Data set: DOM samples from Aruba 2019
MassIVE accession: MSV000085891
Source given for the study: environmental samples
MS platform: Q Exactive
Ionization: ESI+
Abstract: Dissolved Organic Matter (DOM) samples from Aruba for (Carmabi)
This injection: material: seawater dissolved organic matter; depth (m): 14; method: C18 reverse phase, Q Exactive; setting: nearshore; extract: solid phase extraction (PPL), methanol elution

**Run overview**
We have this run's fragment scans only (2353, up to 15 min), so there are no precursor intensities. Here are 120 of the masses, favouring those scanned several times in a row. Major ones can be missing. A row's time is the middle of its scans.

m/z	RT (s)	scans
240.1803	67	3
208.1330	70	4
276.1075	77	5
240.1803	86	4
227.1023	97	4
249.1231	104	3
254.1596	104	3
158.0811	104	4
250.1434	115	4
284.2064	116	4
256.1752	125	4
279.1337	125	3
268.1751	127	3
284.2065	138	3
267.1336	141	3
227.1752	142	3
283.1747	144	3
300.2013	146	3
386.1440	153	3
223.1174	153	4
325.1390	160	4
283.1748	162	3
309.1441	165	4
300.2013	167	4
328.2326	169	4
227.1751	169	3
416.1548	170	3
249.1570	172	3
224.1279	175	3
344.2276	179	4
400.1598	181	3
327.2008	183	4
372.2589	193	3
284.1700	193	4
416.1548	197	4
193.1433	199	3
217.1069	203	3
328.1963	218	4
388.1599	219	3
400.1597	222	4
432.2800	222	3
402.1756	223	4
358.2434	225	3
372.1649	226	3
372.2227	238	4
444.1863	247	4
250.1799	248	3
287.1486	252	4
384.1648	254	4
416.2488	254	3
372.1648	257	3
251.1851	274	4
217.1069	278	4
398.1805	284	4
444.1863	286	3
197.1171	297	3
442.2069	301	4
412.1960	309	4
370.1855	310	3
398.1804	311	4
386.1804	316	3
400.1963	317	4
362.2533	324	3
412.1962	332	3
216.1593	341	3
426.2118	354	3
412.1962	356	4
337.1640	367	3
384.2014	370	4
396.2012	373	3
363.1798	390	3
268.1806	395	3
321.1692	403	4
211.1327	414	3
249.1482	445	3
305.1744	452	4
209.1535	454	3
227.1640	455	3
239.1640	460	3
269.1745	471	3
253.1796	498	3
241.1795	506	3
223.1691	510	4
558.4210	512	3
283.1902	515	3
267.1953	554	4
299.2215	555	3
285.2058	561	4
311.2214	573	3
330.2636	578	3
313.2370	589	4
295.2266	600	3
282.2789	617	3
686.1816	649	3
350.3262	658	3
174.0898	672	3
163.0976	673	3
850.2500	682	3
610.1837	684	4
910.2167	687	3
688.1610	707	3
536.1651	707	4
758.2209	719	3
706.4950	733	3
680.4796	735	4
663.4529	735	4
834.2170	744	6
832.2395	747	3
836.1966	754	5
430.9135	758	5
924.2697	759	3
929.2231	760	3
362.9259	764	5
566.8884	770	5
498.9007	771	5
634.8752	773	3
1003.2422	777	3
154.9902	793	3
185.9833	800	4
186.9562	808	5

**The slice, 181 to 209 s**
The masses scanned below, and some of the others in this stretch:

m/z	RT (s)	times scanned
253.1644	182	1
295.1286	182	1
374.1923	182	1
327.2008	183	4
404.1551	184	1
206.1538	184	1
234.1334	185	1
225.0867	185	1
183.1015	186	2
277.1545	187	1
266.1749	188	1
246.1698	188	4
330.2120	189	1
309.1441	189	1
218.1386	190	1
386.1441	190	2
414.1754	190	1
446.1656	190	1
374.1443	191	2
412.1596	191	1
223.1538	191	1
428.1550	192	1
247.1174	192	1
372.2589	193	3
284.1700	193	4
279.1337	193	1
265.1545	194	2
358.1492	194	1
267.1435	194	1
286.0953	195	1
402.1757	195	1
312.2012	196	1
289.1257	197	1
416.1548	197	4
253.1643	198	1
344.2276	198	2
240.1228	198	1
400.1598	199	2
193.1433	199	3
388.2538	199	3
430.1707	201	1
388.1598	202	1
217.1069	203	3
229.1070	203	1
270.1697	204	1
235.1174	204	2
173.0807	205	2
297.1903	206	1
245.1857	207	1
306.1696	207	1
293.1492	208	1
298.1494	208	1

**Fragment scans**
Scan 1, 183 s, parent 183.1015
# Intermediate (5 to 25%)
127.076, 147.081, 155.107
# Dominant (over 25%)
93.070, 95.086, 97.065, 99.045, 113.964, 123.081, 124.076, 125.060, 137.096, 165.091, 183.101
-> Ion formula C10H15O3+; adduct and structure open. (p = 1.00).
Peaks: m/z 183.101 precursor; m/z 165.091 C10H13O2+ (H2O lost); m/z 155.107 C9H15O2+ (CO lost); m/z 147.081 C10H11O+ (2 H2O lost); m/z 137.096 C9H13O+ (CH2O2 lost); m/z 127.076 C7H11O2+ (C3H4O lost); m/z 125.060 C7H9O2+ (C3H6O lost); m/z 123.081 C8H11O+ (C2H4O2 lost); m/z 99.045 C5H7O2+ (C5H8O lost); m/z 97.065 C6H9O+ (C4H6O2 lost); m/z 95.086 C7H11+ (C3H4O3 lost); m/z 93.070 C7H9+ (C3H6O3 lost)

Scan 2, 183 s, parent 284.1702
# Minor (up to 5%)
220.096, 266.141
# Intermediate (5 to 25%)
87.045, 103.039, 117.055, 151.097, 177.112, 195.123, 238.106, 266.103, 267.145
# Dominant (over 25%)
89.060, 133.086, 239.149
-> Ion C11H26NO7+, likely [M+NH4]+ of C11H22O7; structure open. (p = 0.99).
Structure candidates for C11H22O7 [M+NH4]+, most likely first: O=COCCOCCOCCOCCOCCO (in silico), p=0.10; COC(=O)COCCOCCOCCOCCO, p=0.04; something else, p=0.86
Peaks: m/z 267.145 C11H23O7+ (NH3 lost); m/z 239.149 C10H23O6+ (CH3NO lost); m/z 195.123 C8H19O5+ (C3H7NO2 lost); m/z 177.112 C8H17O4+; m/z 151.097 C6H15O4+; m/z 133.086 C6H13O3+; m/z 117.055 C5H9O3+; m/z 103.039 C4H7O3+; m/z 89.060 C4H9O2+; m/z 87.045 C4H7O2+

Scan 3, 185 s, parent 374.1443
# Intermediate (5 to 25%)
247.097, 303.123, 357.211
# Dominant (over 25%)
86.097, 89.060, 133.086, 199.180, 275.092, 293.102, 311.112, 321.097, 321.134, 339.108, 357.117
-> Ion formula C16H24NO9+; adduct and structure open. (p = 0.99).
Peaks: m/z 339.108 C16H19O8+ (H2O + NH3 lost); m/z 321.097 C16H17O7+ (2 H2O + NH3 lost); m/z 311.112 C15H19O7+ (CH5NO2 lost); m/z 293.102 C15H17O6+; m/z 275.092 C15H15O5+; m/z 247.097 C14H15O4+; m/z 133.086 C6H13O3+; m/z 89.060 C4H9O2+

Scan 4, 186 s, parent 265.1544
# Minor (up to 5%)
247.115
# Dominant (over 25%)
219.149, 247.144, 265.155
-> Ion formula C14H21N2O3+; adduct and structure open. (p = 1.00).
Peaks: m/z 265.155 precursor; m/z 247.144 C14H19N2O2+ (H2O lost); m/z 219.149 C13H19N2O+ (CH2O2 lost)

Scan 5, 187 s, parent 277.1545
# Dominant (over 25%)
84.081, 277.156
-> Ion C15H21N2O3+, likely [M+H]+ of C15H20N2O3; structure open. (p = 0.71).
Peaks: m/z 277.156 precursor; m/z 84.081 C5H10N+

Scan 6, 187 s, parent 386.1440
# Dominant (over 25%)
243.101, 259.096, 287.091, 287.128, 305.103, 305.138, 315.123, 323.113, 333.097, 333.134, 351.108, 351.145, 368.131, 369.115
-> Ion C17H24NO9+, likely [M+NH4]+ of C17H20O9; structure open. (p = 0.93).
Peaks: m/z 351.108 C17H19O8+ (H2O + NH3 lost); m/z 333.097 C17H17O7+ (2 H2O + NH3 lost); m/z 323.113 C16H19O7+ (CH5NO2 lost); m/z 305.103 C16H17O6+; m/z 287.091 C16H15O5+; m/z 259.096 C15H15O4+

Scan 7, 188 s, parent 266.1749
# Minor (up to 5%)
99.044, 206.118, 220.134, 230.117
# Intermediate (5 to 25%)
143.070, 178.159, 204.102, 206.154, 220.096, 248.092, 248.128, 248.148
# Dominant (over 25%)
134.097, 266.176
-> Ion formula C15H24NO3+; adduct and structure open. (p = 0.99).
Peaks: m/z 266.176 precursor; m/z 220.134 C13H18NO2+ (C2H6O lost); m/z 206.154 C13H20NO+ (C2H4O2 lost); m/z 206.118 C12H16NO2+ (C3H8O lost); m/z 204.102 C12H14NO2+; m/z 178.159 C12H20N+ (C3H4O3 lost); m/z 143.070 C7H11O3+; m/z 134.097 C9H12N+; m/z 99.044 C5H7O2+

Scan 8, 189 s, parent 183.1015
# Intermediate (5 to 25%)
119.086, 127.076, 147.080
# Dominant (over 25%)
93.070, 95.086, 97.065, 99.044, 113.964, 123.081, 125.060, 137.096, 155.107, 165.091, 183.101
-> Ion formula C10H15O3+; adduct and structure open. Possibly formed in the source. (p = 1.00).
Peaks: m/z 183.101 precursor; m/z 165.091 C10H13O2+ (H2O lost); m/z 155.107 C9H15O2+ (CO lost); m/z 147.080 C10H11O+ (2 H2O lost); m/z 137.096 C9H13O+ (CH2O2 lost); m/z 127.076 C7H11O2+ (C3H4O lost); m/z 125.060 C7H9O2+ (C3H6O lost); m/z 123.081 C8H11O+ (C2H4O2 lost); m/z 119.086 C9H11+ (CH2O2 + H2O lost); m/z 99.044 C5H7O2+ (C5H8O lost); m/z 97.065 C6H9O+ (C4H6O2 lost); m/z 95.086 C7H11+ (C3H4O3 lost); m/z 93.070 C7H9+ (C3H6O3 lost)

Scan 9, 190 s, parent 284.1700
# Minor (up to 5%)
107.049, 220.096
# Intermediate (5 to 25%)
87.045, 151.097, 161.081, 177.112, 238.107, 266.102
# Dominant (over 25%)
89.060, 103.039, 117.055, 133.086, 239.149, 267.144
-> Ion C11H26NO7+, likely [M+NH4]+ of C11H22O7; structure open. (p = 1.00).
Structure candidates for C11H22O7 [M+NH4]+, most likely first: O=COCCOCCOCCOCCOCCO (in silico), p=0.10; COC(=O)COCCOCCOCCOCCO, p=0.04; something else, p=0.86
Peaks: m/z 267.144 C11H23O7+ (NH3 lost); m/z 239.149 C10H23O6+ (CH3NO lost); m/z 177.112 C8H17O4+; m/z 151.097 C6H15O4+; m/z 133.086 C6H13O3+; m/z 117.055 C5H9O3+; m/z 107.049 C7H7O+; m/z 103.039 C4H7O3+; m/z 89.060 C4H9O2+; m/z 87.045 C4H7O2+

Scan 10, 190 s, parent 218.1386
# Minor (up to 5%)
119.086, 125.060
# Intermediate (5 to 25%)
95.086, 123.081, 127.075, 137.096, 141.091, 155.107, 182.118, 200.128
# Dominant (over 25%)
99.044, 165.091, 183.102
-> Ion formula C10H20NO4+; adduct and structure open. (p = 1.00).
Peaks: m/z 200.128 C10H18NO3+ (H2O lost); m/z 183.102 C10H15O3+ (H2O + NH3 lost); m/z 182.118 C10H16NO2+ (2 H2O lost); m/z 165.091 C10H13O2+ (2 H2O + NH3 lost); m/z 155.107 C9H15O2+ (CH5NO2 lost); m/z 141.091 C8H13O2+ (C2H7NO2 lost); m/z 137.096 C9H13O+; m/z 127.075 C7H11O2+ (C3H9NO2 lost); m/z 125.060 C7H9O2+; m/z 123.081 C8H11O+; m/z 119.086 C9H11+; m/z 99.044 C5H7O2+; m/z 95.086 C7H11+

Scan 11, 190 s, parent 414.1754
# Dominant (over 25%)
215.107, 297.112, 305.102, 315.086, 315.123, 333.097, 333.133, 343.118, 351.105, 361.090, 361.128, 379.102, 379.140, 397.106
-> Ion C19H28NO9+, likely [M+NH4]+ of C19H24O9; structure open. (p = 0.98).
Peaks: m/z 379.140 C19H23O8+ (H2O + NH3 lost); m/z 361.128 C19H21O7+ (2 H2O + NH3 lost); m/z 343.118 C19H19O6+; m/z 333.133 C18H21O6+; m/z 333.097 C17H17O7+; m/z 315.123 C18H19O5+; m/z 315.086 C17H15O6+; m/z 305.102 C16H17O6+; m/z 297.112 C18H17O4+; m/z 215.107 C14H15O2+

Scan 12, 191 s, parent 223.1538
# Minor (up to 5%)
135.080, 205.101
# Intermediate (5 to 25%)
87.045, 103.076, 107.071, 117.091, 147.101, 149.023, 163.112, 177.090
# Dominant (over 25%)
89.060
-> Ion C10H23O5+, likely [M+H]+ of C10H22O5; structure open. (p = 0.98).
Structure candidates for C10H22O5 [M+H]+, most likely first: CC(O)COC(C)COCCOCCO (in silico), p=0.16; 2-[2-[2-(2-hydroxyethoxy)ethoxy]propoxy]propan-1-ol, CC(CO)OCC(C)OCCOCCO, p=0.08; CC(CO)OC(C)COCCOCCO (in silico), p=0.03; something else, p=0.73
Peaks: m/z 147.101 C7H15O3+ (C3H8O2 lost); m/z 135.080 C9H11O+; m/z 117.091 C6H13O2+; m/z 107.071 C4H11O3+; m/z 103.076 C5H11O2+; m/z 89.060 C4H9O2+; m/z 87.045 C4H7O2+

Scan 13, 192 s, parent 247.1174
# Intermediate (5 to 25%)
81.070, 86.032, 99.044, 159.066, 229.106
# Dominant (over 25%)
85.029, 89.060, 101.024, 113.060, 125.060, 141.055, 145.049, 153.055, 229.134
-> Ion formula C11H19O6+; adduct and structure open. (p = 0.94).
Peaks: m/z 159.066 C7H11O4+ (C4H8O2 lost); m/z 153.055 C8H9O3+; m/z 145.049 C6H9O4+; m/z 141.055 C7H9O3+; m/z 125.060 C7H9O2+; m/z 113.060 C6H9O2+; m/z 101.024 C4H5O3+; m/z 99.044 C5H7O2+; m/z 89.060 C4H9O2+; m/z 85.029 C4H5O2+; m/z 81.070 C6H9+

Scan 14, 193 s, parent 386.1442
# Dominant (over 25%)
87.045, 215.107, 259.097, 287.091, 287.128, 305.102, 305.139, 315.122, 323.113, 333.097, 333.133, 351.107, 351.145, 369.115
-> Ion C17H24NO9+, likely [M+NH4]+ of C17H20O9; structure open. (p = 0.95).
Peaks: m/z 351.107 C17H19O8+ (H2O + NH3 lost); m/z 333.097 C17H17O7+ (2 H2O + NH3 lost); m/z 323.113 C16H19O7+ (CH5NO2 lost); m/z 305.102 C16H17O6+; m/z 287.091 C16H15O5+; m/z 259.097 C15H15O4+; m/z 215.107 C14H15O2+; m/z 87.045 C4H7O2+

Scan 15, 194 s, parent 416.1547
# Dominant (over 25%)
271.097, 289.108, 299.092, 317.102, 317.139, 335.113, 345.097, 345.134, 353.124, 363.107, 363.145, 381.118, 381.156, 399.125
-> Ion C18H26NO10+, likely [M+NH4]+ of C18H22O10; structure open. (p = 0.98).
Peaks: m/z 381.118 C18H21O9+ (H2O + NH3 lost); m/z 363.107 C18H19O8+ (2 H2O + NH3 lost); m/z 353.124 C17H21O8+ (CH5NO2 lost); m/z 345.097 C18H17O7+; m/z 335.113 C17H19O7+; m/z 317.102 C17H17O6+; m/z 299.092 C17H15O5+; m/z 289.108 C16H17O5+; m/z 271.097 C16H15O4+

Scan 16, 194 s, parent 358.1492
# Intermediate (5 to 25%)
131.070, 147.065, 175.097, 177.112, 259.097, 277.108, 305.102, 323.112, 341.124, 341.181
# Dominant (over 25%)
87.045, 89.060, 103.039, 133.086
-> Ion formula C16H24NO8+; adduct and structure open. (p = 1.00).
Peaks: m/z 341.124 C16H21O8+ (NH3 lost); m/z 323.112 C16H19O7+ (H2O + NH3 lost); m/z 305.102 C16H17O6+ (2 H2O + NH3 lost); m/z 277.108 C15H17O5+; m/z 259.097 C15H15O4+; m/z 177.112 C8H17O4+; m/z 175.097 C8H15O4+; m/z 147.065 C6H11O4+; m/z 133.086 C6H13O3+; m/z 131.070 C6H11O3+; m/z 103.039 C4H7O3+; m/z 89.060 C4H9O2+; m/z 87.045 C4H7O2+

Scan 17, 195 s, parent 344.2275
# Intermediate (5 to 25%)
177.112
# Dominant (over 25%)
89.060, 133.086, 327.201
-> heptaethylene glycol, OCCOCCOCCOCCOCCOCCOCCO; C14H30O8, [M+NH4]+. No standard was run. (p = 0.96).
Structure candidates for C14H30O8 [M+NH4]+, most likely first: heptaethylene glycol, OCCOCCOCCOCCOCCOCCOCCO, p=0.96; something else, p=0.04
Peaks: m/z 327.201 C14H31O8+ (NH3 lost); m/z 177.112 C8H17O4+ (*CCOCCOCCOCCO); m/z 133.086 C6H13O3+ (*CCOCCOCCO); m/z 89.060 C4H9O2+ (*CCOCCO)

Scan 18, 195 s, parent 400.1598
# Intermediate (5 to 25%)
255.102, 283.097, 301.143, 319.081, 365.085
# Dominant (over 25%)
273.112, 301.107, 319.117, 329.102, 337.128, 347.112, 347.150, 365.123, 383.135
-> Ion C18H26NO9+, likely [M+NH4]+ of C18H22O9; structure open. (p = 0.96).
Peaks: m/z 383.135 C18H23O9+ (NH3 lost); m/z 365.123 C18H21O8+ (H2O + NH3 lost); m/z 347.112 C18H19O7+ (2 H2O + NH3 lost); m/z 337.128 C17H21O7+ (CH5NO2 lost); m/z 329.102 C18H17O6+; m/z 319.117 C17H19O6+; m/z 319.081 C16H15O7+; m/z 301.107 C17H17O5+; m/z 283.097 C17H15O4+; m/z 273.112 C16H17O4+; m/z 255.102 C16H15O3+

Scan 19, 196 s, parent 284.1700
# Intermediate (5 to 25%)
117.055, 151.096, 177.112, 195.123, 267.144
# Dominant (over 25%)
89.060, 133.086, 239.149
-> Ion C11H26NO7+, likely [M+NH4]+ of C11H22O7; structure open. (p = 0.99).
Structure candidates for C11H22O7 [M+NH4]+, most likely first: O=COCCOCCOCCOCCOCCO (in silico), p=0.21; something else, p=0.79
Peaks: m/z 267.144 C11H23O7+ (NH3 lost); m/z 239.149 C10H23O6+ (CH3NO lost); m/z 195.123 C8H19O5+ (C3H7NO2 lost); m/z 177.112 C8H17O4+; m/z 151.096 C6H15O4+; m/z 133.086 C6H13O3+; m/z 117.055 C5H9O3+; m/z 89.060 C4H9O2+

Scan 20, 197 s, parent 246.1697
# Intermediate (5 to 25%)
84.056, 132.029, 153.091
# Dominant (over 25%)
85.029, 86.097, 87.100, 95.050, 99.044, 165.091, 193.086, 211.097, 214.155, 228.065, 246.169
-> Ion formula C12H24NO4+; adduct and structure open. (p = 0.96).
Peaks: m/z 246.169 precursor; m/z 165.091 C10H13O2+; m/z 153.091 C9H13O2+; m/z 132.029 C4H6NO4+; m/z 99.044 C5H7O2+; m/z 95.050 C6H7O+; m/z 86.097 C5H12N+; m/z 85.029 C4H5O2+

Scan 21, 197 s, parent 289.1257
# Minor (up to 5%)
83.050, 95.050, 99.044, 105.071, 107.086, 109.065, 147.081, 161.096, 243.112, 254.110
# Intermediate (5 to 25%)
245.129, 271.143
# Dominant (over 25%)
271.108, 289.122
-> This mass peaks at the same time as that of scan 2, and the two masses fit one molecule, C11H22O7, as [M+NH4]+ there and [M+Na]+ here. From this scan alone: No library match. Formula: undetermined. Fragments with one fitting formula: 109.065 C7H9O+, 107.086 C8H11+, 105.071 C8H9+, 99.044 C5H7O2+, 95.050 C6H7O+, 83.050 C5H7O+.

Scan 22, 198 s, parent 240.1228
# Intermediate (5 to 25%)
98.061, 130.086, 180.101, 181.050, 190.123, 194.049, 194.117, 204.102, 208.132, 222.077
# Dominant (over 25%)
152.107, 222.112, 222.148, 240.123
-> Ion formula C12H18NO4+; adduct and structure open. (p = 0.97).
Peaks: m/z 240.123 precursor; m/z 222.112 C12H16NO3+ (H2O lost); m/z 204.102 C12H14NO2+ (2 H2O lost); m/z 194.117 C11H16NO2+ (CH2O2 lost); m/z 181.050 C9H9O4+ (C3H9N lost); m/z 180.101 C10H14NO2+ (C2H4O2 lost); m/z 152.107 C9H14NO+ (C3H4O3 lost); m/z 130.086 C6H12NO2+; m/z 98.061 C5H8NO+

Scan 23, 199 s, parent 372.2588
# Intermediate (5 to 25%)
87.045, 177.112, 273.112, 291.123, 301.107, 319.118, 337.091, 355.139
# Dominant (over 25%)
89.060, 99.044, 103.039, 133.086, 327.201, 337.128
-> Ion C16H38NO8+, likely [M+NH4]+ of C16H34O8; structure open. (p = 0.90).
Structure candidates for C16H34O8 [M+NH4]+, most likely first: CCOCCOCCOCCOCCOCCOCCOCCO, p=0.20; something else, p=0.80
Peaks: m/z 327.201 C14H31O8+ (C2H7N lost); m/z 177.112 C8H17O4+; m/z 133.086 C6H13O3+; m/z 103.039 C4H7O3+; m/z 99.044 C5H7O2+; m/z 89.060 C4H9O2+; m/z 87.045 C4H7O2+

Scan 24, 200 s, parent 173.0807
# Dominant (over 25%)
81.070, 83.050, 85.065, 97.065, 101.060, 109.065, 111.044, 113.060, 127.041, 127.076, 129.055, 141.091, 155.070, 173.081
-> Ion formula C8H13O4+; adduct and structure open. (p = 1.00).
Peaks: m/z 173.081 precursor; m/z 155.070 C8H11O3+ (H2O lost); m/z 129.055 C6H9O3+ (C2H4O lost); m/z 127.076 C7H11O2+ (CH2O2 lost); m/z 113.060 C6H9O2+ (C2H4O2 lost); m/z 111.044 C6H7O2+ (C2H6O2 lost); m/z 109.065 C7H9O+ (CH2O2 + H2O lost); m/z 101.060 C5H9O2+ (C3H4O2 lost); m/z 97.065 C6H9O+ (C2H4O3 lost); m/z 85.065 C5H9O+ (C3H4O3 lost); m/z 83.050 C5H7O+ (C3H6O3 lost); m/z 81.070 C6H9+ (C2H4O4 lost)

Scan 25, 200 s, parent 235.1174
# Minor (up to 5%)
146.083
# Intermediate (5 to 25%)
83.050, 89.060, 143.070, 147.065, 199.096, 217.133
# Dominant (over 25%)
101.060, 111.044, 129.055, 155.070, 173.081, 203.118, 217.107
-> Ion C10H19O6+, likely [M+H]+ of C10H18O6; structure open. (p = 1.00).
Structure candidates for C10H18O6 [M+H]+, most likely first: 6-[2-(2-hydroxyethoxy)ethoxy]-6-oxohexanoic acid, O=C(O)CCCCC(=O)OCCOCCO, p=0.15; bis(2-hydroxyethyl) hexanedioate, O=C(CCCCC(=O)OCCO)OCCO, p=0.06; something else, p=0.79
Peaks: m/z 217.107 C10H17O5+ (H2O lost); m/z 199.096 C10H15O4+ (2 H2O lost); m/z 173.081 C8H13O4+ (C2H6O2 lost); m/z 155.070 C8H11O3+; m/z 147.065 C6H11O4+ (C4H8O2 lost); m/z 143.070 C7H11O3+ (C3H8O3 lost); m/z 129.055 C6H9O3+; m/z 111.044 C6H7O2+; m/z 101.060 C5H9O2+; m/z 89.060 C4H9O2+; m/z 83.050 C5H7O+

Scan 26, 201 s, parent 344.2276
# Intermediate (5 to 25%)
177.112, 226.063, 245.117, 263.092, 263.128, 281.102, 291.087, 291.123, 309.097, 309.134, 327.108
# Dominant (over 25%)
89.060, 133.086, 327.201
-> heptaethylene glycol, OCCOCCOCCOCCOCCOCCOCCO or a close isomer (C14H30O8, [M+NH4]+). (p = 0.90).
Structure candidates for C14H30O8 [M+NH4]+, most likely first: heptaethylene glycol, OCCOCCOCCOCCOCCOCCOCCO, p=0.15; something else, p=0.85
Peaks: m/z 327.201 C14H31O8+ (NH3 lost); m/z 177.112 C8H17O4+; m/z 133.086 C6H13O3+; m/z 89.060 C4H9O2+

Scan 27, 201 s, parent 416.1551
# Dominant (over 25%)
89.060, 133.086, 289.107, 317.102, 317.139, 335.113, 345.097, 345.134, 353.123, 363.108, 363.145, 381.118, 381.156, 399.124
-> Ion C18H26NO10+, likely [M+NH4]+ of C18H22O10; structure open. (p = 0.97).
Peaks: m/z 381.118 C18H21O9+ (H2O + NH3 lost); m/z 363.108 C18H19O8+ (2 H2O + NH3 lost); m/z 353.123 C17H21O8+ (CH5NO2 lost); m/z 345.097 C18H17O7+; m/z 335.113 C17H19O7+; m/z 317.102 C17H17O6+; m/z 289.107 C16H17O5+; m/z 133.086 C6H13O3+; m/z 89.060 C4H9O2+

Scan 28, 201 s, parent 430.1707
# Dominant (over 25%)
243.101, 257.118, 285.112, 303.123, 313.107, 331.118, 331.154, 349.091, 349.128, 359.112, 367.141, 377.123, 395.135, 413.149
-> Ion C19H28NO10+, likely [M+NH4]+ of C19H24O10; structure open. (p = 0.97).
Peaks: m/z 395.135 C19H23O9+ (H2O + NH3 lost); m/z 377.123 C19H21O8+ (2 H2O + NH3 lost); m/z 359.112 C19H19O7+; m/z 349.128 C18H21O7+; m/z 331.118 C18H19O6+; m/z 313.107 C18H17O5+; m/z 303.123 C17H19O5+; m/z 285.112 C17H17O4+; m/z 257.118 C16H17O3+

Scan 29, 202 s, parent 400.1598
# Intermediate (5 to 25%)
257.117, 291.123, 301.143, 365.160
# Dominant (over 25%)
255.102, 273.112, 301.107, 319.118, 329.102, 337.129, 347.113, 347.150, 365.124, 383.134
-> Ion formula C18H26NO9+; adduct and structure open. (p = 1.00).
Peaks: m/z 383.134 C18H23O9+ (NH3 lost); m/z 365.124 C18H21O8+ (H2O + NH3 lost); m/z 347.113 C18H19O7+ (2 H2O + NH3 lost); m/z 337.129 C17H21O7+ (CH5NO2 lost); m/z 329.102 C18H17O6+; m/z 319.118 C17H19O6+; m/z 301.107 C17H17O5+; m/z 291.123 C16H19O5+; m/z 273.112 C16H17O4+; m/z 257.117 C16H17O3+; m/z 255.102 C16H15O3+

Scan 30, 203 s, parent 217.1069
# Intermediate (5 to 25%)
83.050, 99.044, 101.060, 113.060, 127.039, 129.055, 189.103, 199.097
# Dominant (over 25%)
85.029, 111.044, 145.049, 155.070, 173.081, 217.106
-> Appears at about the same time as scan 25, and together they fit one molecule, C10H18O6, as [M+H]+ there and [M+H-H2O]+ here. The ion is then C10H17O5+.
Peaks: m/z 217.106 precursor; m/z 199.097 C10H15O4+ (H2O lost); m/z 173.081 C8H13O4+ (C2H4O lost); m/z 155.070 C8H11O3+ (C2H6O2 lost); m/z 145.049 C6H9O4+ (C4H8O lost); m/z 129.055 C6H9O3+ (C4H8O2 lost); m/z 127.039 C6H7O3+ (C4H10O2 lost); m/z 113.060 C6H9O2+; m/z 111.044 C6H7O2+; m/z 101.060 C5H9O2+; m/z 99.044 C5H7O2+; m/z 85.029 C4H5O2+; m/z 83.050 C5H7O+

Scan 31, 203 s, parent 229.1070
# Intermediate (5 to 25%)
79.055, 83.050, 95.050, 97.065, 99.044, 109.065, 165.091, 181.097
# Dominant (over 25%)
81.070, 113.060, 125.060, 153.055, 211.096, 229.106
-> Ion formula C11H17O5+; adduct and structure open. (p = 1.00).
Peaks: m/z 229.106 precursor; m/z 211.096 C11H15O4+ (H2O lost); m/z 165.091 C10H13O2+ (CH2O2 + H2O lost); m/z 153.055 C8H9O3+ (C3H8O2 lost); m/z 125.060 C7H9O2+; m/z 113.060 C6H9O2+; m/z 109.065 C7H9O+; m/z 99.044 C5H7O2+; m/z 97.065 C6H9O+; m/z 95.050 C6H7O+; m/z 83.050 C5H7O+; m/z 81.070 C6H9+; m/z 79.055 C6H7+

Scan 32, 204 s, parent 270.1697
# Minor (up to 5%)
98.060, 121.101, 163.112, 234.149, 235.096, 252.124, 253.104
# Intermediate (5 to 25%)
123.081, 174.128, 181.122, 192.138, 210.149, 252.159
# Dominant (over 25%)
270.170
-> Ion formula C14H24NO4+; adduct and structure open. (p = 0.97).
Peaks: m/z 270.170 precursor; m/z 252.159 C14H22NO3+ (H2O lost); m/z 234.149 C14H20NO2+ (2 H2O lost); m/z 210.149 C12H20NO2+ (C2H4O2 lost); m/z 192.138 C12H18NO+ (C2H6O3 lost); m/z 181.122 C11H17O2+ (C3H7NO2 lost); m/z 174.128 C12H16N+; m/z 163.112 C11H15O+; m/z 123.081 C8H11O+; m/z 121.101 C9H13+; m/z 98.060 C5H8NO+

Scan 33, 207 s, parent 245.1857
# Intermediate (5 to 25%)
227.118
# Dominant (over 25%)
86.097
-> Ion C12H25N2O3+, likely [M+H]+ of C12H24N2O3; structure open. (p = 0.97). Likely class: Carboxylic acids and derivatives.
Peaks: m/z 86.097 C5H12N+

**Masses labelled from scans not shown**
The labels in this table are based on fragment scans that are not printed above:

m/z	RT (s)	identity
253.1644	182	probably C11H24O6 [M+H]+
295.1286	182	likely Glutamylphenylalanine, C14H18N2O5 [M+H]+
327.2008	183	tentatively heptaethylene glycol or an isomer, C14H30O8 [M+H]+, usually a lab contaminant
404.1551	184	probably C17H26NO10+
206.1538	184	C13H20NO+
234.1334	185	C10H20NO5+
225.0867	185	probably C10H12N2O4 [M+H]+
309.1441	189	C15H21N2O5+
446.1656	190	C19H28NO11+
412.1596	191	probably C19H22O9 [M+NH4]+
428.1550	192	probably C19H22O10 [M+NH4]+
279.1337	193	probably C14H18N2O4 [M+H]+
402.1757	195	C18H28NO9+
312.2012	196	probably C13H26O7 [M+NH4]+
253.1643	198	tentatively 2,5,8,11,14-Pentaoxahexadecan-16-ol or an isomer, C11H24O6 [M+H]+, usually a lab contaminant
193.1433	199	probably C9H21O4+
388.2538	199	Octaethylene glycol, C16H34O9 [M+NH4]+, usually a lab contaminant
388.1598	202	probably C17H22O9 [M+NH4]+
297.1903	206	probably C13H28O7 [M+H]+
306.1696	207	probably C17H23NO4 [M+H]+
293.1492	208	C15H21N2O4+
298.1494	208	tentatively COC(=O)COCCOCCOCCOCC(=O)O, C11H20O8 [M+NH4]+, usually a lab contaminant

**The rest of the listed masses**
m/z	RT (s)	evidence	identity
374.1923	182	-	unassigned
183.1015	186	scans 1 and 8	C10H15O3+
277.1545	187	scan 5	probably C15H20N2O3 [M+H]+
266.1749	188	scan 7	C15H24NO3+
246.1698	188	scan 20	C12H24NO4+
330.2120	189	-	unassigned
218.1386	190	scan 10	C10H20NO4+
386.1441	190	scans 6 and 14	probably C17H20O9 [M+NH4]+
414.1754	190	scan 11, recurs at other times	probably C19H24O9 [M+NH4]+ (perhaps background, or a peak's tail)
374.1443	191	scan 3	C16H24NO9+
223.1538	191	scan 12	probably C10H22O5 [M+H]+
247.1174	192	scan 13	C11H19O6+
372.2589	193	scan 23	probably C16H34O8 [M+NH4]+
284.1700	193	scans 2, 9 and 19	probably C11H22O7 [M+NH4]+, in a PEG-type series, so probably a contaminant
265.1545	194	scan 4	C14H21N2O3+
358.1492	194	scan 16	C16H24NO8+
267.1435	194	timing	probably [M+H]+ of the molecule that gives 284.1700 (C11H22O7), in a PEG-type series, so probably a contaminant
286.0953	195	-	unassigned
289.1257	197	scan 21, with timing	probably [M+Na]+ of the molecule that gives 284.1700 (C11H22O7), in a PEG-type series, so probably a contaminant
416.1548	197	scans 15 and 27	probably C18H22O10 [M+NH4]+
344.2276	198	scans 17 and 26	heptaethylene glycol, C14H30O8 [M+NH4]+, usually a lab contaminant
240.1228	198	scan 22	C12H18NO4+
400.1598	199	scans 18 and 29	probably C18H22O9 [M+NH4]+
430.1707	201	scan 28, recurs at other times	probably C19H24O10 [M+NH4]+ (perhaps background, or a peak's tail)
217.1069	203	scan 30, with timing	probably [M+H-H2O]+ of the molecule that gives 235.1174 (C10H18O6)
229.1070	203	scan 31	C11H17O5+
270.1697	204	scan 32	C14H24NO4+
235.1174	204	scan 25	probably C10H18O6 [M+H]+
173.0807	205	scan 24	C8H13O4+
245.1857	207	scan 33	probably C12H24N2O3 [M+H]+

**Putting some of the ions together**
- At 193 s, 3 masses probably come from one molecule, C11H22O7, in a PEG-type series, so probably a contaminant: 284.1700 [M+NH4]+, 267.1435 [M+H]+ and 289.1257 [M+Na]+.
- At 204 s, 2 masses probably come from one molecule, C10H18O6: 235.1174 [M+H]+ and 217.1069 [M+H-H2O]+.